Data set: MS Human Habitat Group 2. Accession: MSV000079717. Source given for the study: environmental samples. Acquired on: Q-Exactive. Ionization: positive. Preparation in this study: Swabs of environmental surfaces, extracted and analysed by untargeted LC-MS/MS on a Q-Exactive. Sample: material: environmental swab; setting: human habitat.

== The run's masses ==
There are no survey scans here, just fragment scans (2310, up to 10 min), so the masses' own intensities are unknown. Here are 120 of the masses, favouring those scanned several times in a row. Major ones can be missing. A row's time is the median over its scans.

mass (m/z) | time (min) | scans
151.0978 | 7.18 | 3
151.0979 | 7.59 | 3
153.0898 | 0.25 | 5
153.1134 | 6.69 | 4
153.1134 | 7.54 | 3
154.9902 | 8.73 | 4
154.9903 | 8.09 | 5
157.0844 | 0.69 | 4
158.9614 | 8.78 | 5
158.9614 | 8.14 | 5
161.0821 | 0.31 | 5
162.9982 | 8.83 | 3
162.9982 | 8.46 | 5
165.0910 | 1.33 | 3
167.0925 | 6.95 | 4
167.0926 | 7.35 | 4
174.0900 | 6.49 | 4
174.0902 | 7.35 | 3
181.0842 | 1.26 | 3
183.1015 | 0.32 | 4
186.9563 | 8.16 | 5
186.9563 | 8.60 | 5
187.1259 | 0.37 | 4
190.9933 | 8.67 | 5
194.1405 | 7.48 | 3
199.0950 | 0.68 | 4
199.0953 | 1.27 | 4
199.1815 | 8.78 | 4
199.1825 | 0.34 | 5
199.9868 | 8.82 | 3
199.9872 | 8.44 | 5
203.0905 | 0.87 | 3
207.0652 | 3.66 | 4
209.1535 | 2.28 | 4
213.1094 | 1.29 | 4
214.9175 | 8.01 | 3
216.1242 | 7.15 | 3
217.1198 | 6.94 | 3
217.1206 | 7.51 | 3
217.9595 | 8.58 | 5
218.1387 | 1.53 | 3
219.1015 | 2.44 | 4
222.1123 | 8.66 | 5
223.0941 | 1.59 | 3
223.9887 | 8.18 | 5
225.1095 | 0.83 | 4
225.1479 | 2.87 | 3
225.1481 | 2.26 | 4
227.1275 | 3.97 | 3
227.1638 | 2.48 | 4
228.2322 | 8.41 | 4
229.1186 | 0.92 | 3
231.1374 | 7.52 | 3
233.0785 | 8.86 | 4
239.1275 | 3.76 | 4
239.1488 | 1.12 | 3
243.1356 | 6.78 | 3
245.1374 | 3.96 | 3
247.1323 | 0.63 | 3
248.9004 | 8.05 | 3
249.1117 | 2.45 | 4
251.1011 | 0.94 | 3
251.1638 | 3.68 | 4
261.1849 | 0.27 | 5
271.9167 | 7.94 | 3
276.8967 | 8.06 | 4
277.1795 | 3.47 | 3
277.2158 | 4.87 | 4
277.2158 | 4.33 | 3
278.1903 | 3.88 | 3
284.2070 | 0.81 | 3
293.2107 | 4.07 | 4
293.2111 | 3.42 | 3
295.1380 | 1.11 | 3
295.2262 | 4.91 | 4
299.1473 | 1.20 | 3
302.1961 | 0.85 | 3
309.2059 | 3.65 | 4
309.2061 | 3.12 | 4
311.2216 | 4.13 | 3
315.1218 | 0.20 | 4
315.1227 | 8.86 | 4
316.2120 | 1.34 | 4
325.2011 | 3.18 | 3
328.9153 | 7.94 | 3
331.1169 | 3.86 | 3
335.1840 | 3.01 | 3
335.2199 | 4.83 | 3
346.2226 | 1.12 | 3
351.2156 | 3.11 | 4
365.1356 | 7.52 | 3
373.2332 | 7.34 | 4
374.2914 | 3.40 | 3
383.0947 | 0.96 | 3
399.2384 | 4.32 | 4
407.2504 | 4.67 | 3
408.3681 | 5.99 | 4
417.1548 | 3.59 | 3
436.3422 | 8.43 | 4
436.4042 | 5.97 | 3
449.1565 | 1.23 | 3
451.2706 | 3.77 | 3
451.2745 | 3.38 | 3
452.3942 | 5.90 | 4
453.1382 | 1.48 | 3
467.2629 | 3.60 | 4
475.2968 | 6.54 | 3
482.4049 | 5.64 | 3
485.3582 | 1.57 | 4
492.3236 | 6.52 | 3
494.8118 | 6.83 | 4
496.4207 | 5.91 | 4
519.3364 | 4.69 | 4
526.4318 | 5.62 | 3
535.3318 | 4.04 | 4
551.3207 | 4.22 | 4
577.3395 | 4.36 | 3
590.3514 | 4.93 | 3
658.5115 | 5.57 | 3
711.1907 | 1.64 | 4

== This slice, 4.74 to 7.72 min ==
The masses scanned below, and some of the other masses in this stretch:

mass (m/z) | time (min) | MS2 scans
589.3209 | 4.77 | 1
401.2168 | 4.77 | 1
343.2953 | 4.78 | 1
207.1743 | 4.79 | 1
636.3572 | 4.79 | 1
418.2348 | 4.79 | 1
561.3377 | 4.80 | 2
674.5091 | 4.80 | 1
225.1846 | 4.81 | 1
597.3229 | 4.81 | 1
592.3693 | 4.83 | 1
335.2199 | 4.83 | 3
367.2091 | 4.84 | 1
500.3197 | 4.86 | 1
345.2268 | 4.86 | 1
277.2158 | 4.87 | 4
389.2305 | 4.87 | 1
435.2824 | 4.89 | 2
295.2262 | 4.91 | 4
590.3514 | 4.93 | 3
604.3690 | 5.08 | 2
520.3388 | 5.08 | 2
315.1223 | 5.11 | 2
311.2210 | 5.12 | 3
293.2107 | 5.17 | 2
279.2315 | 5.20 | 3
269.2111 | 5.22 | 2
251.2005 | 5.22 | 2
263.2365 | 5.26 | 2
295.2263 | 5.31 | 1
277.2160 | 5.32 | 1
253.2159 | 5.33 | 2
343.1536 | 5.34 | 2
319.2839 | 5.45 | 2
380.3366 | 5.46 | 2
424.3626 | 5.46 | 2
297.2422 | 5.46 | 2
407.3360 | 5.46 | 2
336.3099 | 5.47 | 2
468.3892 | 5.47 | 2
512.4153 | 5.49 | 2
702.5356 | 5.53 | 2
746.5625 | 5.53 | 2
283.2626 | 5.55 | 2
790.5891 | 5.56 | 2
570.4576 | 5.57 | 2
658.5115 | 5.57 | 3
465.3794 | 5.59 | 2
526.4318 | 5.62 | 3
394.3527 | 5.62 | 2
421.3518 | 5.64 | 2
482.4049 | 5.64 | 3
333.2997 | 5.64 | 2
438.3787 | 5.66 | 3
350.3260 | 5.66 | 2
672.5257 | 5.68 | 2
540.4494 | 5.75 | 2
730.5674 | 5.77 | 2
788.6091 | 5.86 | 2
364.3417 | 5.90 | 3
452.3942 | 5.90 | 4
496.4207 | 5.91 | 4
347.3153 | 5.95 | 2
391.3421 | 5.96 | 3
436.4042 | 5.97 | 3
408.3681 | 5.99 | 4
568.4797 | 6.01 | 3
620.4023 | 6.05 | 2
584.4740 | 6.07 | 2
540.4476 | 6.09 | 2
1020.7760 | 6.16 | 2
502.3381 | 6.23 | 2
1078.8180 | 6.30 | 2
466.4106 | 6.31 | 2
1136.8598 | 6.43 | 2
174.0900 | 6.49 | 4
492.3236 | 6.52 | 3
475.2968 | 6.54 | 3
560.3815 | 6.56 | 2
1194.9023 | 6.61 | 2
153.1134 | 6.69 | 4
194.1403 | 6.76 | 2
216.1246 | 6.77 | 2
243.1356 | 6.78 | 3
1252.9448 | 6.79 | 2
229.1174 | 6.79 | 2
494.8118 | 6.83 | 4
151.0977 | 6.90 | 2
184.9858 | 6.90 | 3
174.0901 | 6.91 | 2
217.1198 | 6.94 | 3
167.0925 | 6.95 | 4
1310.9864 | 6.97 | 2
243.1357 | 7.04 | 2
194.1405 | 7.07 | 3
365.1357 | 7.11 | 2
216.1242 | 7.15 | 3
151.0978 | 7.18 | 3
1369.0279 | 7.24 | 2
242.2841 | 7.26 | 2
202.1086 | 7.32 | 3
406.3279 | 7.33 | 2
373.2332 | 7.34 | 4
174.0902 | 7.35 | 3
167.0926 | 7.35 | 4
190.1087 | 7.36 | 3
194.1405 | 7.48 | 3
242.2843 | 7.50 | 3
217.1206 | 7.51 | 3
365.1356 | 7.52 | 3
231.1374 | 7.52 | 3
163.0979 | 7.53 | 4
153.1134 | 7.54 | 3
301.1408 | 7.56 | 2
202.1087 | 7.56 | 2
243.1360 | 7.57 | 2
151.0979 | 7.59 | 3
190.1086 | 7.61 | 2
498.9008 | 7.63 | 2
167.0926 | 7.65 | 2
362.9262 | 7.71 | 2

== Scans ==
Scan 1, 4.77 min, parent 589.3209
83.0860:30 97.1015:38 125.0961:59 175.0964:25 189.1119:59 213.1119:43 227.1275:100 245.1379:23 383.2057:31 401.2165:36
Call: Best ion formula, uncertain: C29H49O12+.
Peaks:
- m/z 401.2165 C20H33O8+
- m/z 383.2057 C20H31O7+
- m/z 245.1379 C12H21O5+
- m/z 227.1275 C12H19O4+
- m/z 213.1119 C11H17O4+
- m/z 189.1119 C9H17O4+
- m/z 175.0964 C8H15O4+
- m/z 125.0961 C8H13O+
- m/z 97.1015 C7H13+
- m/z 83.0860 C6H11+

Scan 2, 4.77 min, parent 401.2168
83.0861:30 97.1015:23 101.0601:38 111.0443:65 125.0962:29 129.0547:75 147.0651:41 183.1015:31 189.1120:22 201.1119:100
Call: The ion is C20H33O8+.
Peaks:
- m/z 201.1119 C10H17O4+
- m/z 189.1120 C9H17O4+
- m/z 183.1015 C10H15O3+
- m/z 147.0651 C6H11O4+
- m/z 129.0547 C6H9O3+
- m/z 125.0962 C8H13O+
- m/z 111.0443 C6H7O2+
- m/z 101.0601 C5H9O2+
- m/z 97.1015 C7H13+
- m/z 83.0861 C6H11+

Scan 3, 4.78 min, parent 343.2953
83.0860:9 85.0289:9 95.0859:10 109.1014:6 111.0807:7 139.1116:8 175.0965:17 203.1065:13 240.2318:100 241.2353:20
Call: The ion is C19H39N2O3+.
Peaks:
- m/z 240.2318 C15H30NO+
- m/z 139.1116 C9H15O+
- m/z 111.0807 C7H11O+
- m/z 109.1014 C8H13+
- m/z 95.0859 C7H11+
- m/z 85.0289 C4H5O2+
- m/z 83.0860 C6H11+

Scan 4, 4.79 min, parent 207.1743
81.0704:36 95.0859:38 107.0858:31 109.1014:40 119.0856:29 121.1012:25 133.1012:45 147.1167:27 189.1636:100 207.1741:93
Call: The ion is C14H23O+.
Peaks:
- m/z 207.1741 C14H23O+ (precursor)
- m/z 189.1636 C14H21+
- m/z 147.1167 C11H15+
- m/z 133.1012 C10H13+
- m/z 121.1012 C9H13+
- m/z 119.0856 C9H11+
- m/z 109.1014 C8H13+
- m/z 107.0858 C8H11+
- m/z 95.0859 C7H11+
- m/z 81.0704 C6H9+

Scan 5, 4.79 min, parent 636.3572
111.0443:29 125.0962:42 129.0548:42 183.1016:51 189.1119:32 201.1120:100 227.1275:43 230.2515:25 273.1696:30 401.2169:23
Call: Best ion formula, uncertain: C30H54NO13+.
Peaks:
- m/z 401.2169 C20H33O8+
- m/z 273.1696 C14H25O5+
- m/z 227.1275 C12H19O4+
- m/z 201.1120 C10H17O4+
- m/z 189.1119 C9H17O4+
- m/z 183.1016 C10H15O3+
- m/z 129.0548 C6H9O3+
- m/z 125.0962 C8H13O+
- m/z 111.0443 C6H7O2+

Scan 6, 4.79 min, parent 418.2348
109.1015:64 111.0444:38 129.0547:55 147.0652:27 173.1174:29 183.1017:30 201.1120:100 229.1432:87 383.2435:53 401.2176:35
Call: Fragments with one fitting formula: 173.1174 C9H17O3+, 129.0547 C6H9O3+, 111.0444 C6H7O2+, 109.1015 C8H13+.

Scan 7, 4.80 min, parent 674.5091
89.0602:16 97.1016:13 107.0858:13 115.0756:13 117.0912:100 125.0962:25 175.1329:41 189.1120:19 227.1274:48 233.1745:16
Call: Fragments with one fitting formula: 125.0962 C8H13O+, 117.0912 C6H13O2+, 115.0756 C6H11O2+, 107.0858 C8H11+, 97.1016 C7H13+, 89.0602 C4H9O2+. Tentative formulas, best first: C37H73NO7P+ 0.26; C39H68N3O6+ 0.17.

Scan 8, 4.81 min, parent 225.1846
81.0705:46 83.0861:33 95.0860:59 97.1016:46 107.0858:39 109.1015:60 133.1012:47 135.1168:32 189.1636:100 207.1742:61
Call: The ion is C14H25O2+.
Peaks:
- m/z 207.1742 C14H23O+
- m/z 189.1636 C14H21+
- m/z 135.1168 C10H15+
- m/z 109.1015 C8H13+
- m/z 107.0858 C8H11+
- m/z 97.1016 C7H13+
- m/z 95.0860 C7H11+
- m/z 83.0861 C6H11+
- m/z 81.0705 C6H9+

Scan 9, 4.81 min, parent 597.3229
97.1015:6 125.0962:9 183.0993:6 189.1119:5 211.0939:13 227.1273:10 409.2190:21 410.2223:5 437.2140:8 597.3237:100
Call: Best ion formula, uncertain: C29H50NaO11+.
Peaks:
- m/z 597.3237 C29H50NaO11+ (precursor)
- m/z 437.2140 C21H34NaO8+
- m/z 409.2190 C20H34NaO7+
- m/z 227.1273 C12H19O4+
- m/z 211.0939 C9H16NaO4+
- m/z 189.1119 C9H17O4+
- m/z 183.0993 C8H16NaO3+
- m/z 125.0962 C8H13O+
- m/z 97.1015 C7H13+

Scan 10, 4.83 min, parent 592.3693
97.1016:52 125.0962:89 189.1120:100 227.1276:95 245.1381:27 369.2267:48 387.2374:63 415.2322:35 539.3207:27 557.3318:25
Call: C29H54NO11+; most likely C29H50O11 as [M+NH4]+. No structure assigned.
Peaks:
- m/z 557.3318 C29H49O10+
- m/z 539.3207 C29H47O9+
- m/z 415.2322 C21H35O8+
- m/z 387.2374 C20H35O7+
- m/z 369.2267 C20H33O6+
- m/z 245.1381 C12H21O5+
- m/z 227.1276 C12H19O4+
- m/z 189.1120 C9H17O4+
- m/z 125.0962 C8H13O+
- m/z 97.1016 C7H13+

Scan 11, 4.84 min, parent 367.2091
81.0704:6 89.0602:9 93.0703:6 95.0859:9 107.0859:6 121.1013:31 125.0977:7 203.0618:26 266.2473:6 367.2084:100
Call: C18H32NaO6+; most likely C18H32O6 as [M+Na]+. No structure assigned. Another ion of the same compound would help confirm this.
Peaks:
- m/z 367.2084 C18H32NaO6+ (precursor)
- m/z 121.1013 C9H13+
- m/z 107.0859 C8H11+
- m/z 95.0859 C7H11+
- m/z 93.0703 C7H9+
- m/z 89.0602 C4H9O2+
- m/z 81.0704 C6H9+

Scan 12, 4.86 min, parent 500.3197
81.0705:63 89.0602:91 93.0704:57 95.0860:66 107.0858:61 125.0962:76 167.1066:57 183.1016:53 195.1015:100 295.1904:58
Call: C26H46NO8+; most likely C26H42O8 as [M+NH4]+. No structure assigned.
Peaks:
- m/z 295.1904 C17H27O4+
- m/z 195.1015 C11H15O3+
- m/z 183.1016 C10H15O3+
- m/z 167.1066 C10H15O2+
- m/z 125.0962 C8H13O+
- m/z 107.0858 C8H11+
- m/z 95.0860 C7H11+
- m/z 93.0704 C7H9+
- m/z 89.0602 C4H9O2+
- m/z 81.0705 C6H9+

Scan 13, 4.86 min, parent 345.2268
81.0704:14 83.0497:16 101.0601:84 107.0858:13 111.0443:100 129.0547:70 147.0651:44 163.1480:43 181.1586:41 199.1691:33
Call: C18H33O6+; most likely C18H32O6 as [M+H]+. No structure assigned.
Candidates for C18H32O6 [M+H]+, with the chance of each:
- 12% O=C(O)CCCCCCCCCCCOC(=O)CCCCC(=O)O (in silico)
- 88% something else
Peaks:
- m/z 199.1691 C12H23O2+
- m/z 181.1586 C12H21O+
- m/z 163.1480 C12H19+
- m/z 147.0651 C6H11O4+
- m/z 129.0547 C6H9O3+
- m/z 111.0443 C6H7O2+
- m/z 107.0858 C8H11+
- m/z 101.0601 C5H9O2+
- m/z 83.0497 C5H7O+
- m/z 81.0704 C6H9+

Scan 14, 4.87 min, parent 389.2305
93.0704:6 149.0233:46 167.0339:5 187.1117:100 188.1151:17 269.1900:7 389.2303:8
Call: C23H33O5+; most likely C23H32O5 as [M+H]+. No structure assigned. Likely class: Prenol lipids.
Candidates for C23H32O5 [M+H]+, with the chance of each:
- 6% CC(C)c1ccc2c(c1)C(=O)CC1C(C)(C(=O)OCC(O)CO)CCCC21C (in silico)
- 4% CC(C)c1ccc2c(c1)C(=O)CC1C(C)(C(=O)OC(CO)CO)CCCC21C (in silico)
- 90% something else
Peaks:
- m/z 389.2303 C23H33O5+ (precursor)
- m/z 269.1900 C19H25O+
- m/z 187.1117 C13H15O+
- m/z 167.0339 C8H7O4+
- m/z 149.0233 C8H5O3+
- m/z 93.0704 C7H9+

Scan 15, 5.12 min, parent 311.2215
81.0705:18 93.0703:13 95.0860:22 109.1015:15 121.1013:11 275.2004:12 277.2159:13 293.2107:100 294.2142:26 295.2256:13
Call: The ion is C18H31O4+.
Peaks:
- m/z 293.2107 C18H29O3+
- m/z 275.2004 C18H27O2+
- m/z 121.1013 C9H13+
- m/z 109.1015 C8H13+
- m/z 95.0860 C7H11+
- m/z 93.0703 C7H9+
- m/z 81.0705 C6H9+

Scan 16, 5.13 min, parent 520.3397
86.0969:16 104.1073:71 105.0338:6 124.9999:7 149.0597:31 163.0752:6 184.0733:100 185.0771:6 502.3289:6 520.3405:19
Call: Level 3: LPC 18:2 | C26H50NO7P | [M+H]+. The chain is known only by its carbons and double bonds.
Peaks:
- m/z 520.3405 C26H51NO7P+ (precursor)
- m/z 502.3289 C26H49NO6P+
- m/z 184.0733 C5H15NO4P+
- m/z 163.0752 C10H11O2+
- m/z 149.0597 C9H9O2+
- m/z 124.9999 C2H6O4P+
- m/z 105.0338 C7H5O+
- m/z 104.1073 C5H14NO+
- m/z 86.0969 C5H12N+

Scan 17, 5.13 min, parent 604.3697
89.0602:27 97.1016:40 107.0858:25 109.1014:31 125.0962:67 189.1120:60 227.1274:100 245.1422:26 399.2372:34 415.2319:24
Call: The ion is C30H54NO11+.
Peaks:
- m/z 415.2319 C21H35O8+
- m/z 399.2372 C21H35O7+
- m/z 245.1422 C15H19NO2+•
- m/z 227.1274 C12H19O4+
- m/z 189.1120 C9H17O4+
- m/z 125.0962 C8H13O+
- m/z 109.1014 C8H13+
- m/z 107.0858 C8H11+
- m/z 97.1016 C7H13+
- m/z 89.0602 C4H9O2+

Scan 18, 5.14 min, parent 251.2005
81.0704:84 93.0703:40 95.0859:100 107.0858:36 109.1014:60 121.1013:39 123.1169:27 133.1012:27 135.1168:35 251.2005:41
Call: The ion is C16H27O2+. Likely class: Fatty Acyls.
Peaks:
- m/z 251.2005 C16H27O2+ (precursor)
- m/z 135.1168 C10H15+
- m/z 133.1012 C10H13+
- m/z 123.1169 C9H15+
- m/z 121.1013 C9H13+
- m/z 109.1014 C8H13+
- m/z 107.0858 C8H11+
- m/z 95.0859 C7H11+
- m/z 93.0703 C7H9+
- m/z 81.0704 C6H9+

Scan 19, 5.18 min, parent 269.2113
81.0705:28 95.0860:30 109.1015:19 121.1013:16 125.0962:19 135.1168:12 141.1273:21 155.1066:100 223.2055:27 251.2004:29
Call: The ion is C16H29O3+.
Peaks:
- m/z 251.2004 C16H27O2+
- m/z 223.2055 C15H27O+
- m/z 155.1066 C9H15O2+
- m/z 141.1273 C9H17O+
- m/z 135.1168 C10H15+
- m/z 125.0962 C8H13O+
- m/z 121.1013 C9H13+
- m/z 109.1015 C8H13+
- m/z 95.0860 C7H11+
- m/z 81.0705 C6H9+

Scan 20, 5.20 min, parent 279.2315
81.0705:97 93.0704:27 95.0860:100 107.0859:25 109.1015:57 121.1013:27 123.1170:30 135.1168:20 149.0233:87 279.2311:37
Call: The ion is C18H31O2+. Likely class: Fatty Acyls.
Peaks:
- m/z 279.2311 C18H31O2+ (precursor)
- m/z 135.1168 C10H15+
- m/z 123.1170 C9H15+
- m/z 121.1013 C9H13+
- m/z 109.1015 C8H13+
- m/z 107.0859 C8H11+
- m/z 95.0860 C7H11+
- m/z 93.0704 C7H9+
- m/z 81.0705 C6H9+

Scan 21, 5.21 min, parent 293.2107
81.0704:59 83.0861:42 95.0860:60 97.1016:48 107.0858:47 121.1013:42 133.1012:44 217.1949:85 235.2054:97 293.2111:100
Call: The ion is C18H29O3+.
Peaks:
- m/z 293.2111 C18H29O3+ (precursor)
- m/z 235.2054 C16H27O+
- m/z 217.1949 C16H25+
- m/z 133.1012 C10H13+
- m/z 121.1013 C9H13+
- m/z 107.0858 C8H11+
- m/z 97.1016 C7H13+
- m/z 95.0860 C7H11+
- m/z 83.0861 C6H11+
- m/z 81.0704 C6H9+

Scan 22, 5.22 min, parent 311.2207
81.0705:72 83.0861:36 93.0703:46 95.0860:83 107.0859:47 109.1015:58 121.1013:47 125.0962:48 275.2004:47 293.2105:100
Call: The ion is C18H31O4+.
Peaks:
- m/z 293.2105 C18H29O3+
- m/z 275.2004 C18H27O2+
- m/z 125.0962 C8H13O+
- m/z 121.1013 C9H13+
- m/z 109.1015 C8H13+
- m/z 107.0859 C8H11+
- m/z 95.0860 C7H11+
- m/z 93.0703 C7H9+
- m/z 83.0861 C6H11+
- m/z 81.0705 C6H9+

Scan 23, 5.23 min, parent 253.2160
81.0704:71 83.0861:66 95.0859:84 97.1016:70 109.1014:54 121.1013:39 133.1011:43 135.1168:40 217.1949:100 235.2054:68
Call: The ion is C16H29O2+. Likely class: Fatty Acyls.
Peaks:
- m/z 235.2054 C16H27O+
- m/z 217.1949 C16H25+
- m/z 135.1168 C10H15+
- m/z 133.1011 C10H13+
- m/z 121.1013 C9H13+
- m/z 109.1014 C8H13+
- m/z 97.1016 C7H13+
- m/z 95.0859 C7H11+
- m/z 83.0861 C6H11+
- m/z 81.0704 C6H9+

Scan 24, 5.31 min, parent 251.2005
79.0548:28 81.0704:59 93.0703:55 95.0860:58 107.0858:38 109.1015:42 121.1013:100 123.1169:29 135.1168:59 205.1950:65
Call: The ion is C16H27O2+.
Peaks:
- m/z 205.1950 C15H25+
- m/z 135.1168 C10H15+
- m/z 123.1169 C9H15+
- m/z 121.1013 C9H13+
- m/z 109.1015 C8H13+
- m/z 107.0858 C8H11+
- m/z 95.0860 C7H11+
- m/z 93.0703 C7H9+
- m/z 81.0704 C6H9+
- m/z 79.0548 C6H7+

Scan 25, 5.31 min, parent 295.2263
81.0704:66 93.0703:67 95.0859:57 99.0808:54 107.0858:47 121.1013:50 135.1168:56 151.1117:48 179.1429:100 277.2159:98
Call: C18H31O3+; most likely C18H30O3 as [M+H]+. No structure assigned.
Peaks:
- m/z 277.2159 C18H29O2+
- m/z 179.1429 C12H19O+
- m/z 151.1117 C10H15O+
- m/z 135.1168 C10H15+
- m/z 121.1013 C9H13+
- m/z 107.0858 C8H11+
- m/z 99.0808 C6H11O+
- m/z 95.0859 C7H11+
- m/z 93.0703 C7H9+
- m/z 81.0704 C6H9+

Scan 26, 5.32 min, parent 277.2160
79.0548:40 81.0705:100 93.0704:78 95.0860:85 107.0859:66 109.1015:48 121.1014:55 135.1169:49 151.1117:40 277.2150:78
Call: Elutes with scan 25, and together they fit one molecule, C18H30O3, as [M+H]+ there and [M+H-H2O]+ here. So this ion is probably C18H29O2+.
Peaks:
- m/z 277.2150 C18H29O2+ (precursor)
- m/z 151.1117 C10H15O+
- m/z 135.1169 C10H15+
- m/z 121.1014 C9H13+
- m/z 109.1015 C8H13+
- m/z 107.0859 C8H11+
- m/z 95.0860 C7H11+
- m/z 93.0704 C7H9+
- m/z 81.0705 C6H9+
- m/z 79.0548 C6H7+

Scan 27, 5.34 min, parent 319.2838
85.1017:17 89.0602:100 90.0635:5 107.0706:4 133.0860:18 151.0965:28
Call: Tentative: Triethylene Glycol Monododecyl Ether (C18H38O4, [M+H]+), CCCCCCCCCCCCOCCOCCOCCO, or a close isomer. The spectrum does not place double bonds or branches.
Peaks:
- m/z 151.0965 C6H15O4+
- m/z 107.0706 C4H11O3+
- m/z 85.1017 C6H13+

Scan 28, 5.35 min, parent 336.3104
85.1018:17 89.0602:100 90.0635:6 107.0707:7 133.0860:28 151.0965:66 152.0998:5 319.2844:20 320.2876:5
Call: Appears at about the same time as scan 27, and the two masses fit one molecule, C18H38O4, as [M+H]+ there and [M+NH4]+ here. [M+NH4]+ of C18H38O4; probably Triethylene Glycol Monododecyl Ether, CCCCCCCCCCCCOCCOCCOCCO or a near isomer. Likely class: Organooxygen compounds.
Peaks:
- m/z 319.2844 C18H39O4+
- m/z 151.0965 C6H15O4+
- m/z 107.0707 C4H11O3+
- m/z 85.1018 C6H13+

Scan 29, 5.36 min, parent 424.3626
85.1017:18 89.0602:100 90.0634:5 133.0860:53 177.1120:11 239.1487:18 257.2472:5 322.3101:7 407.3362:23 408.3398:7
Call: [M+NH4]+ of C22H46O6: Laureth-5, CCCCCCCCCCCCOCCOCCOCCOCCOCCO, or an isomer much like it. Likely class: Organooxygen compounds.
Candidates for C22H46O6 [M+NH4]+, with the chance of each:
- 50% Laureth-5, CCCCCCCCCCCCOCCOCCOCCOCCOCCO
- 50% something else
Peaks:
- m/z 407.3362 C22H47O6+
- m/z 322.3101 C21H40NO+
- m/z 239.1487 C10H23O6+
- m/z 85.1017 C6H13+

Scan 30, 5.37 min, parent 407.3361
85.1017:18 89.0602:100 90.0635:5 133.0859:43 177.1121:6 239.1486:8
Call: Appears at about the same time as scan 29, and the two masses fit one molecule, C22H46O6, as [M+NH4]+ there and [M+H]+ here. C22H46O6, [M+H]+: Laureth-5 or an isomer (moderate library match). OCCOCCOCCOCCOCCOCCCCCCCCCCCC Chain isomers are possible. Belongs to Organic oxygen compounds / Organooxygen compounds.
Peaks:
- m/z 239.1486 C10H23O6+
- m/z 85.1017 C6H13+

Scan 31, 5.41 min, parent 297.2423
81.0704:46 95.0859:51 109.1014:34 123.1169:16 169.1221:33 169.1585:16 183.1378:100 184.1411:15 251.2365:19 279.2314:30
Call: The ion is C18H33O3+.
Peaks:
- m/z 279.2314 C18H31O2+
- m/z 251.2365 C17H31O+
- m/z 183.1378 C11H19O2+
- m/z 169.1585 C11H21O+
- m/z 169.1221 C10H17O2+
- m/z 123.1169 C9H15+
- m/z 109.1014 C8H13+
- m/z 95.0859 C7H11+
- m/z 81.0704 C6H9+

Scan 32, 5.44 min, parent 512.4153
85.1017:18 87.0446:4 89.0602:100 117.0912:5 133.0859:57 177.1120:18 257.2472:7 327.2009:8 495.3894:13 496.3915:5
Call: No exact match. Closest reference: Polidocanol, CCCCCCCCCCCCOCCOCCOCCOCCOCCOCCOCCOCCOCCO ([M+NH4]+ 600.4681), shifted by -88.0524 (-C4H8O2). 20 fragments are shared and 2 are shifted. So [M+NH4]+ of C26H54O8. Treat the relationship as a lead only.
Peaks:
- m/z 495.3894 C26H55O8+
- m/z 327.2009 C14H31O8+
- m/z 257.2472 C16H33O2+
- m/z 177.1120 C8H17O4+
- m/z 133.0859 C6H13O3+
- m/z 117.0912 C6H13O2+
- m/z 89.0602 C4H9O2+
- m/z 87.0446 C4H7O2+
- m/z 85.1017 C6H13+

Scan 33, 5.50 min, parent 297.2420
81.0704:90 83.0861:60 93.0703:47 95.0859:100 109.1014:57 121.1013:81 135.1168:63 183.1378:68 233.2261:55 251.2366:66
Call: The ion is C18H33O3+.
Peaks:
- m/z 251.2366 C17H31O+
- m/z 233.2261 C17H29+
- m/z 183.1378 C11H19O2+
- m/z 135.1168 C10H15+
- m/z 121.1013 C9H13+
- m/z 109.1014 C8H13+
- m/z 95.0859 C7H11+
- m/z 93.0703 C7H9+
- m/z 83.0861 C6H11+
- m/z 81.0704 C6H9+

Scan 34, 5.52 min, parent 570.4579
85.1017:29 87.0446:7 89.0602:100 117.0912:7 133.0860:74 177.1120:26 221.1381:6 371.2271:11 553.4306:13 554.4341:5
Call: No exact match. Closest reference: Polidocanol, CCCCCCCCCCCCOCCOCCOCCOCCOCCOCCOCCOCCOCCO ([M+NH4]+ 600.4681), shifted by -30.0106 (-CH2O). 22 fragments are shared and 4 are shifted. Ion C29H64NO9+, neutral C29H60O9. Treat the relationship as a lead only.
Peaks:
- m/z 553.4306 C29H61O9+
- m/z 371.2271 C16H35O9+
- m/z 221.1381 C10H21O5+
- m/z 177.1120 C8H17O4+
- m/z 133.0860 C6H13O3+
- m/z 117.0912 C6H13O2+
- m/z 89.0602 C4H9O2+
- m/z 87.0446 C4H7O2+
- m/z 85.1017 C6H13+

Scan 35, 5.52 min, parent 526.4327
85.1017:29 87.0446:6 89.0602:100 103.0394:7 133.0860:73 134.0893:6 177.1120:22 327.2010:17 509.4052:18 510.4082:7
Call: C27H60NO8+; most likely C27H56O8 as [M+NH4]+. No structure assigned. Likely class: Organooxygen compounds.
Candidates for C27H56O8 [M+NH4]+, with the chance of each:
- 19% CCCCCCCCCCCCCOCCOCCOCCOCCOCCOCCOCCO
- 10% CCCCCCCCCCCC(C)OCCOCCOCCOCCOCCOCCOCCO (in silico)
- 71% something else
Peaks:
- m/z 509.4052 C27H57O8+
- m/z 327.2010 C14H31O8+
- m/z 103.0394 C4H7O3+
- m/z 87.0446 C4H7O2+
- m/z 85.1017 C6H13+

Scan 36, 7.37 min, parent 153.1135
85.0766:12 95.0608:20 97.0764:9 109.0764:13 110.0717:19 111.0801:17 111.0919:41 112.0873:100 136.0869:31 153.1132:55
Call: The ion is C7H13N4+.
Peaks:
- m/z 153.1132 C7H13N4+ (precursor)
- m/z 136.0869 C7H10N3+
- m/z 112.0873 C5H10N3+
- m/z 111.0919 C6H11N2+
- m/z 110.0717 C5H8N3+
- m/z 109.0764 C6H9N2+
- m/z 97.0764 C5H9N2+
- m/z 95.0608 C5H7N2+
- m/z 85.0766 C4H9N2+

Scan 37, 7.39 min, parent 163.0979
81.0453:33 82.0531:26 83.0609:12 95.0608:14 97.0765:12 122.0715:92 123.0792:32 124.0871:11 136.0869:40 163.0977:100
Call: The ion is C8H11N4+.
Peaks:
- m/z 163.0977 C8H11N4+ (precursor)
- m/z 136.0869 C7H10N3+
- m/z 124.0871 C6H10N3+
- m/z 122.0715 C6H8N3+
- m/z 97.0765 C5H9N2+
- m/z 95.0608 C5H7N2+
- m/z 83.0609 C4H7N2+
- m/z 81.0453 C4H5N2+

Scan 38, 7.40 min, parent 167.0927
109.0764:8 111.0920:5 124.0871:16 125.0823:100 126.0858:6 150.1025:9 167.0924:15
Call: C7H11N4O+; most likely C7H10N4O as [M+H]+. No structure assigned. Likely class: Organonitrogen compounds.
Candidates for C7H10N4O [M+H]+, with the chance of each:
- 6% CC(=O)Nc1nc(C)nc(C)n1 (in silico)
- 5% CC(=O)Nc1nnc(C)c(C)n1 (in silico)
- 4% N-[6-(methylamino)pyrimidin-4-yl]acetamide, CNc1cc(NC(C)=O)ncn1
- 85% something else
Peaks:
- m/z 167.0924 C7H11N4O+ (precursor)
- m/z 125.0823 C5H9N4+
- m/z 124.0871 C6H10N3+
- m/z 111.0920 C6H11N2+
- m/z 109.0764 C6H9N2+

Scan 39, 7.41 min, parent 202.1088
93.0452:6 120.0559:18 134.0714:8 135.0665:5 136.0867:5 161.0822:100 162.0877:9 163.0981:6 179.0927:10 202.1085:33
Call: The ion is C10H12N5+.
Peaks:
- m/z 202.1085 C10H12N5+ (precursor)
- m/z 163.0981 C8H11N4+
- m/z 161.0822 C8H9N4+
- m/z 136.0867 C7H10N3+
- m/z 135.0665 C6H7N4+
- m/z 134.0714 C7H8N3+
- m/z 120.0559 C6H6N3+
- m/z 93.0452 C5H5N2+

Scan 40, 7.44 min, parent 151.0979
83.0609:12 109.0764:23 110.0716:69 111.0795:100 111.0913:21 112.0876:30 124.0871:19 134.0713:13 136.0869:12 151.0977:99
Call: The ion is C7H11N4+.
Peaks:
- m/z 151.0977 C7H11N4+ (precursor)
- m/z 134.0713 C7H8N3+
- m/z 124.0871 C6H10N3+
- m/z 112.0876 C5H10N3+
- m/z 111.0913 C6H11N2+
- m/z 110.0716 C5H8N3+
- m/z 109.0764 C6H9N2+
- m/z 83.0609 C4H7N2+

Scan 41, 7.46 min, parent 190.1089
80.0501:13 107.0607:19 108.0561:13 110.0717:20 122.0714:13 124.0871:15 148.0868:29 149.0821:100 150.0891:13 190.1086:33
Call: The ion is C9H12N5+.
Peaks:
- m/z 190.1086 C9H12N5+ (precursor)
- m/z 150.0891 C7H10N4+•
- m/z 149.0821 C7H9N4+
- m/z 148.0868 C8H10N3+
- m/z 124.0871 C6H10N3+
- m/z 122.0714 C6H8N3+
- m/z 110.0717 C5H8N3+
- m/z 108.0561 C5H6N3+
- m/z 107.0607 C6H7N2+
- m/z 80.0501 C5H6N+

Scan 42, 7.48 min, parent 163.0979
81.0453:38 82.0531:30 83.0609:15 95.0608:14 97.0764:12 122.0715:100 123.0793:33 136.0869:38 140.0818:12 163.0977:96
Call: The ion is C8H11N4+.
Peaks:
- m/z 163.0977 C8H11N4+ (precursor)
- m/z 136.0869 C7H10N3+
- m/z 122.0715 C6H8N3+
- m/z 97.0764 C5H9N2+
- m/z 95.0608 C5H7N2+
- m/z 83.0609 C4H7N2+
- m/z 81.0453 C4H5N2+

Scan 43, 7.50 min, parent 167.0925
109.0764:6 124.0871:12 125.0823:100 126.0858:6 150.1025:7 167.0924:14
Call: C7H11N4O+; most likely C7H10N4O as [M+H]+. No structure assigned. Likely class: Organonitrogen compounds.
Candidates for C7H10N4O [M+H]+, with the chance of each:
- 6% CC(=O)Nc1nc(C)nc(C)n1 (in silico)
- 5% CC(=O)Nc1nnc(C)c(C)n1 (in silico)
- 4% N-[6-(methylamino)pyrimidin-4-yl]acetamide, CNc1cc(NC(C)=O)ncn1
- 85% something else
Peaks:
- m/z 167.0924 C7H11N4O+ (precursor)
- m/z 125.0823 C5H9N4+
- m/z 124.0871 C6H10N3+
- m/z 109.0764 C6H9N2+

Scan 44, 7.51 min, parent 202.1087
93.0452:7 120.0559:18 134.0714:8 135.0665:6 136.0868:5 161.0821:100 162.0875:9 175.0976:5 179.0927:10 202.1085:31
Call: The ion is C10H12N5+.
Peaks:
- m/z 202.1085 C10H12N5+ (precursor)
- m/z 175.0976 C9H11N4+
- m/z 161.0821 C8H9N4+
- m/z 136.0868 C7H10N3+
- m/z 135.0665 C6H7N4+
- m/z 134.0714 C7H8N3+
- m/z 120.0559 C6H6N3+
- m/z 93.0452 C5H5N2+

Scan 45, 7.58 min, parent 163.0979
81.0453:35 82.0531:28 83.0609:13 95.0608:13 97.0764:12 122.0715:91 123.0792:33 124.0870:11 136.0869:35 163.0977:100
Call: The ion is C8H11N4+.
Peaks:
- m/z 163.0977 C8H11N4+ (precursor)
- m/z 136.0869 C7H10N3+
- m/z 124.0870 C6H10N3+
- m/z 122.0715 C6H8N3+
- m/z 97.0764 C5H9N2+
- m/z 95.0608 C5H7N2+
- m/z 83.0609 C4H7N2+
- m/z 81.0453 C4H5N2+

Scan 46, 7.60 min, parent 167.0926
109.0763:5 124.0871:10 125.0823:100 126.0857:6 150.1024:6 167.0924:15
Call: C7H11N4O+; most likely C7H10N4O as [M+H]+. No structure assigned. Likely class: Organonitrogen compounds.
Candidates for C7H10N4O [M+H]+, with the chance of each:
- 6% CC(=O)Nc1nc(C)nc(C)n1 (in silico)
- 5% CC(=O)Nc1nnc(C)c(C)n1 (in silico)
- 4% N-[6-(methylamino)pyrimidin-4-yl]acetamide, CNc1cc(NC(C)=O)ncn1
- 85% something else
Peaks:
- m/z 167.0924 C7H11N4O+ (precursor)
- m/z 125.0823 C5H9N4+
- m/z 124.0871 C6H10N3+
- m/z 109.0763 C6H9N2+

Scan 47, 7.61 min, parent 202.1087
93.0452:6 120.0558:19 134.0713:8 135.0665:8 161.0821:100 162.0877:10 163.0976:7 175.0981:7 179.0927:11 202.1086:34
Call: The ion is C10H12N5+.
Peaks:
- m/z 202.1086 C10H12N5+ (precursor)
- m/z 175.0981 C9H11N4+
- m/z 163.0976 C8H11N4+
- m/z 161.0821 C8H9N4+
- m/z 135.0665 C6H7N4+
- m/z 134.0713 C7H8N3+
- m/z 120.0558 C6H6N3+
- m/z 93.0452 C5H5N2+

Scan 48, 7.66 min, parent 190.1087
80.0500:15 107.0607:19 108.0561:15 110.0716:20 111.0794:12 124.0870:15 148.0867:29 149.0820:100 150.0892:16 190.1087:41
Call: The ion is C9H12N5+.
Peaks:
- m/z 190.1087 C9H12N5+ (precursor)
- m/z 150.0892 C7H10N4+•
- m/z 149.0820 C7H9N4+
- m/z 148.0867 C8H10N3+
- m/z 124.0870 C6H10N3+
- m/z 110.0716 C5H8N3+
- m/z 108.0561 C5H6N3+
- m/z 107.0607 C6H7N2+
- m/z 80.0500 C5H6N+

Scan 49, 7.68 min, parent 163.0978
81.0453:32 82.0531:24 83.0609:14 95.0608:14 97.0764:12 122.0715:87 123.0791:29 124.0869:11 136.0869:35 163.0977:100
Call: The ion is C8H11N4+.
Peaks:
- m/z 163.0977 C8H11N4+ (precursor)
- m/z 136.0869 C7H10N3+
- m/z 124.0869 C6H10N3+
- m/z 122.0715 C6H8N3+
- m/z 97.0764 C5H9N2+
- m/z 95.0608 C5H7N2+
- m/z 83.0609 C4H7N2+
- m/z 81.0453 C4H5N2+

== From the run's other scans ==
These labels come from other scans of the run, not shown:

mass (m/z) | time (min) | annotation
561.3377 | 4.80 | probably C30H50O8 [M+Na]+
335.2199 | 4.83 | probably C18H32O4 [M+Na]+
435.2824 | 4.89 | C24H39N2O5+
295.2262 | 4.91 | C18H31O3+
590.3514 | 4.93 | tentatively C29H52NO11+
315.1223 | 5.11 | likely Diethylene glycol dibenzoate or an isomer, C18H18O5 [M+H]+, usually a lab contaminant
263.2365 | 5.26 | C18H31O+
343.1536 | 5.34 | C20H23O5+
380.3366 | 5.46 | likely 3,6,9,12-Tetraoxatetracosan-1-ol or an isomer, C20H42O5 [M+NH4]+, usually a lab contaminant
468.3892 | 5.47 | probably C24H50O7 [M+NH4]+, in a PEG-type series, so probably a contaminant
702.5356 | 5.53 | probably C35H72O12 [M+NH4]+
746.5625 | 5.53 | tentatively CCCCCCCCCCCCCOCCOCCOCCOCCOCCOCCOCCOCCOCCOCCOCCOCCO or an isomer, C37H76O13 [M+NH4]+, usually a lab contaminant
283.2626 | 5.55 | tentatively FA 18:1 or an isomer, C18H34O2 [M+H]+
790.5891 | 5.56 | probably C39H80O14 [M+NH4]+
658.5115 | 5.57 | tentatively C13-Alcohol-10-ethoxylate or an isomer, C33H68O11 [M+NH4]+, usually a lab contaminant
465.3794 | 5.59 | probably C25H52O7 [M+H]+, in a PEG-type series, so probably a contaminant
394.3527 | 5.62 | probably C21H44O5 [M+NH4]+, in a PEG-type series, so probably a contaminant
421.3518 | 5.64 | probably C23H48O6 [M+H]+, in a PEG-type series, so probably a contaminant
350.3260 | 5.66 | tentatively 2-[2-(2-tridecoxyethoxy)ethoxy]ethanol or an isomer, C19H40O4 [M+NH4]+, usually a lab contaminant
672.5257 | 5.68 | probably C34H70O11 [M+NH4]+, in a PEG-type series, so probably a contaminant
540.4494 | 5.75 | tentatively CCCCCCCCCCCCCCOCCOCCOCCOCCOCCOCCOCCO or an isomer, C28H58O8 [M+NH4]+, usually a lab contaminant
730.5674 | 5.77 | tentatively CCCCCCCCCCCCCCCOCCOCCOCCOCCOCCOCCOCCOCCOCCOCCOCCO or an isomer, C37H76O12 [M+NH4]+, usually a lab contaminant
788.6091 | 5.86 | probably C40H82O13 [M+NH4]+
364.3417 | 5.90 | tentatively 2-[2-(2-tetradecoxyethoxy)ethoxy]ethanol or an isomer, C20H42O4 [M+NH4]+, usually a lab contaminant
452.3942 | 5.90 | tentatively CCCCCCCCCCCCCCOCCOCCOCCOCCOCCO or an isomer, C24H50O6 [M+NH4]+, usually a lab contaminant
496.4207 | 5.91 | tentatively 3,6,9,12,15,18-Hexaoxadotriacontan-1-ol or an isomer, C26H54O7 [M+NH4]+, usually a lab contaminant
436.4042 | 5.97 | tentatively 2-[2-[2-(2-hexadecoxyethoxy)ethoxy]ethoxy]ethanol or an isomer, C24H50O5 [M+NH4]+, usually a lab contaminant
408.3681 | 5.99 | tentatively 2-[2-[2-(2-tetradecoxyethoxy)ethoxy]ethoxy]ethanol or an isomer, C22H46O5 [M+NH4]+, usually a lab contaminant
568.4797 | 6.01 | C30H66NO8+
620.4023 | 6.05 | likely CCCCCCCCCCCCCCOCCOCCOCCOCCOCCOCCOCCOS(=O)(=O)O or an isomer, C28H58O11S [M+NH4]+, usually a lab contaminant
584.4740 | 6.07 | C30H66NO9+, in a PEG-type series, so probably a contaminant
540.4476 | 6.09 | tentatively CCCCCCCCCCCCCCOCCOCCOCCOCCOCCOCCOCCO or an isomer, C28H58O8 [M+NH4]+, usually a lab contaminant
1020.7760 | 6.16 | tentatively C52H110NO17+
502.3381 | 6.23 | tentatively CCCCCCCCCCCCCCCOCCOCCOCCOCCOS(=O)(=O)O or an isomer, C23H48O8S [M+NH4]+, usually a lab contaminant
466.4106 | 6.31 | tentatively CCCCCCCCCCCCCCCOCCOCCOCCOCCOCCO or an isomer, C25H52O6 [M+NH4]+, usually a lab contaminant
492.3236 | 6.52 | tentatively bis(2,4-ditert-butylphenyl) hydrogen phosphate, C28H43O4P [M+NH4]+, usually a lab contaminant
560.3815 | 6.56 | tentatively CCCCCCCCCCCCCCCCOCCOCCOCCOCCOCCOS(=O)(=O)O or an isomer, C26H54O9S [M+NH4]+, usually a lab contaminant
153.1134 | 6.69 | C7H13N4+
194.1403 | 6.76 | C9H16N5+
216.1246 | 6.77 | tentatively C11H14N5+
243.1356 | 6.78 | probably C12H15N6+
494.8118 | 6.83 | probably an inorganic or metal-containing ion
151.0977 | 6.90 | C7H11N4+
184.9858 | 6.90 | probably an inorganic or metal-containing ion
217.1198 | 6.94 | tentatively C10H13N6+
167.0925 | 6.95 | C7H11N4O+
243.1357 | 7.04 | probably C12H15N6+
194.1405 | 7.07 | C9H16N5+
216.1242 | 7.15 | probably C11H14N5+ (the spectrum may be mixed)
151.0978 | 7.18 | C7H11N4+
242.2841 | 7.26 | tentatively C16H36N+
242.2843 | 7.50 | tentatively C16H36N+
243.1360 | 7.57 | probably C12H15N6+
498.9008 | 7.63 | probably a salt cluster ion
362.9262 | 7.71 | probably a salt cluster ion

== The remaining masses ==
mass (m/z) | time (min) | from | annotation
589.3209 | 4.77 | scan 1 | tentatively C29H49O12+
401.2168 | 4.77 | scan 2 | C20H33O8+
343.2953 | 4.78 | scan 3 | C19H39N2O3+
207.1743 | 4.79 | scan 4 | C14H23O+
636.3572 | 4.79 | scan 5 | tentatively C30H54NO13+
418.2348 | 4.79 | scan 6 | no label
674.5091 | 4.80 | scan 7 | no label
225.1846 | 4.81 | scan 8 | C14H25O2+
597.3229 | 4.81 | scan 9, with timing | probably [M+Na]+ of the molecule that gives 592.3693 (C29H50O11)
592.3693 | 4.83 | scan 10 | probably C29H50O11 [M+NH4]+
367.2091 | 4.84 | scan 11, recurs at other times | probably C18H32O6 [M+Na]+ (perhaps background, or a peak's tail)
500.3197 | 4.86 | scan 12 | probably C26H42O8 [M+NH4]+
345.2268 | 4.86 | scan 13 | probably C18H32O6 [M+H]+
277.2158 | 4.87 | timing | probably [M+H-2H2O]+ of the molecule that gives 335.2199 (C18H32O4)
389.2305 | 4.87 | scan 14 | probably C23H32O5 [M+H]+
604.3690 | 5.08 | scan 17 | C30H54NO11+
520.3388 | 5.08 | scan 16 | LPC 18:2, C26H50NO7P [M+H]+
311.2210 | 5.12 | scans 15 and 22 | C18H31O4+
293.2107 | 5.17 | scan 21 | C18H29O3+
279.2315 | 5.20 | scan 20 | C18H31O2+
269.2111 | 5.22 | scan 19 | C16H29O3+
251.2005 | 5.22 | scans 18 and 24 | C16H27O2+
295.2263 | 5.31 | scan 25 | probably C18H30O3 [M+H]+
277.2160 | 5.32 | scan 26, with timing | probably [M+H-H2O]+ of the molecule that gives 295.2263 (C18H30O3)
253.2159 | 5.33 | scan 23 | C16H29O2+
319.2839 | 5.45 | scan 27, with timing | probably [M+H]+ of the molecule that gives 336.3099 (likely Triethylene Glycol Monododecyl Ether or an isomer), usually a lab contaminant
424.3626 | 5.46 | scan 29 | Laureth-5 or an isomer, C22H46O6 [M+NH4]+, usually a lab contaminant
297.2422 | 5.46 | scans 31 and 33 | C18H33O3+
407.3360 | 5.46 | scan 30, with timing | probably [M+H]+ of the molecule that gives 424.3626 (Laureth-5 or an isomer), usually a lab contaminant
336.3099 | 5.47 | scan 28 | likely Triethylene Glycol Monododecyl Ether or an isomer, C18H38O4 [M+NH4]+, usually a lab contaminant
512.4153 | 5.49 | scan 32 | probably C26H54O8 [M+NH4]+, in a PEG-type series, so probably a contaminant
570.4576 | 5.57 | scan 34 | probably C29H60O9 [M+NH4]+, in a PEG-type series, so probably a contaminant
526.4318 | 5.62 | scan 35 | probably C27H56O8 [M+NH4]+, in a PEG-type series, so probably a contaminant
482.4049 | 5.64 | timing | probably [M+NH4]+ of the molecule that gives 465.3794 (C25H52O7), in a PEG-type series, so probably a contaminant
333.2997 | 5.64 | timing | probably [M+H]+ of the molecule that gives 350.3260 (tentatively 2-[2-(2-tridecoxyethoxy)ethoxy]ethanol or an isomer), usually a lab contaminant
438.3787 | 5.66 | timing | probably [M+NH4]+ of the molecule that gives 421.3518 (C23H48O6), in a PEG-type series, so probably a contaminant
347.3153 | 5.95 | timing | probably [M+H]+ of the molecule that gives 364.3417 (tentatively 2-[2-(2-tetradecoxyethoxy)ethoxy]ethanol or an isomer), usually a lab contaminant
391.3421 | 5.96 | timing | probably [M+H]+ of the molecule that gives 408.3681 (C22H46O5), usually a lab contaminant
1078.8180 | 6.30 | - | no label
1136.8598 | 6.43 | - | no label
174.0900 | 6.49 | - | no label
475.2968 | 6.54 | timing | probably [M+H]+ of the molecule that gives 492.3236 (C28H43O4P), usually a lab contaminant
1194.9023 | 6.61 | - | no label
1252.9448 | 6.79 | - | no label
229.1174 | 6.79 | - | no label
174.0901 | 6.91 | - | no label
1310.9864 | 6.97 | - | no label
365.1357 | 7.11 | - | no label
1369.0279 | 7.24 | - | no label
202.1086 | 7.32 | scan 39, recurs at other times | C10H12N5+ (perhaps background, or a peak's tail)
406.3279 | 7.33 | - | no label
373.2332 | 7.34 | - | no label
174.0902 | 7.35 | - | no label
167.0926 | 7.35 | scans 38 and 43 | probably C7H10N4O [M+H]+
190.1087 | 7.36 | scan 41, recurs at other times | C9H12N5+ (perhaps background, or a peak's tail)
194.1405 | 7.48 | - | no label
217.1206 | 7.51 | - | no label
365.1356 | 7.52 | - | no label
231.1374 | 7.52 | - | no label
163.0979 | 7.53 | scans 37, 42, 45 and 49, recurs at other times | C8H11N4+ (perhaps background, or a peak's tail)
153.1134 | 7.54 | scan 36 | C7H13N4+
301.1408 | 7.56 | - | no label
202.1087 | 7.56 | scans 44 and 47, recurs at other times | C10H12N5+ (perhaps background, or a peak's tail)
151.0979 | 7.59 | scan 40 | C7H11N4+
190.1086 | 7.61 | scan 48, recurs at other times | C9H12N5+ (perhaps background, or a peak's tail)
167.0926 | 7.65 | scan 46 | probably C7H10N4O [M+H]+

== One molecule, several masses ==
- At 4.83 min, 2 masses probably come from one molecule, C29H50O11: 592.3693 [M+NH4]+ and 597.3229 [M+Na]+.
- At 4.83 min, 2 masses probably come from one molecule, C18H32O4: 335.2199 [M+Na]+ and 277.2158 [M+H-2H2O]+.
- At 5.31 min, 2 masses probably come from one molecule, C18H30O3: 295.2263 [M+H]+ and 277.2160 [M+H-H2O]+.
- At 5.46 min, 2 masses probably come from one molecule, Laureth-5 or an isomer (C22H46O6), usually a lab contaminant: 424.3626 [M+NH4]+ and 407.3360 [M+H]+.
- At 5.47 min, 2 masses probably come from one molecule, likely Triethylene Glycol Monododecyl Ether or an isomer (C18H38O4), usually a lab contaminant: 336.3099 [M+NH4]+ and 319.2839 [M+H]+.
- At 5.59 min, 2 masses probably come from one molecule, C25H52O7, in a PEG-type series, so probably a contaminant: 465.3794 [M+H]+ and 482.4049 [M+NH4]+.
- At 5.64 min, 2 masses probably come from one molecule, C23H48O6, in a PEG-type series, so probably a contaminant: 421.3518 [M+H]+ and 438.3787 [M+NH4]+.
- At 5.66 min, 2 masses probably come from one molecule, tentatively 2-[2-(2-tridecoxyethoxy)ethoxy]ethanol or an isomer (C19H40O4), usually a lab contaminant: 350.3260 [M+NH4]+ and 333.2997 [M+H]+.
- At 5.90 min, 2 masses probably come from one molecule, tentatively 2-[2-(2-tetradecoxyethoxy)ethoxy]ethanol or an isomer (C20H42O4), usually a lab contaminant: 364.3417 [M+NH4]+ and 347.3153 [M+H]+.
- At 5.99 min, 2 masses probably come from one molecule, tentatively 2-[2-[2-(2-tetradecoxyethoxy)ethoxy]ethoxy]ethanol or an isomer (C22H46O5), usually a lab contaminant: 408.3681 [M+NH4]+ and 391.3421 [M+H]+.
- At 6.52 min, 2 masses probably come from one molecule, tentatively bis(2,4-ditert-butylphenyl) hydrogen phosphate (C28H43O4P), usually a lab contaminant: 492.3236 [M+NH4]+ and 475.2968 [M+H]+.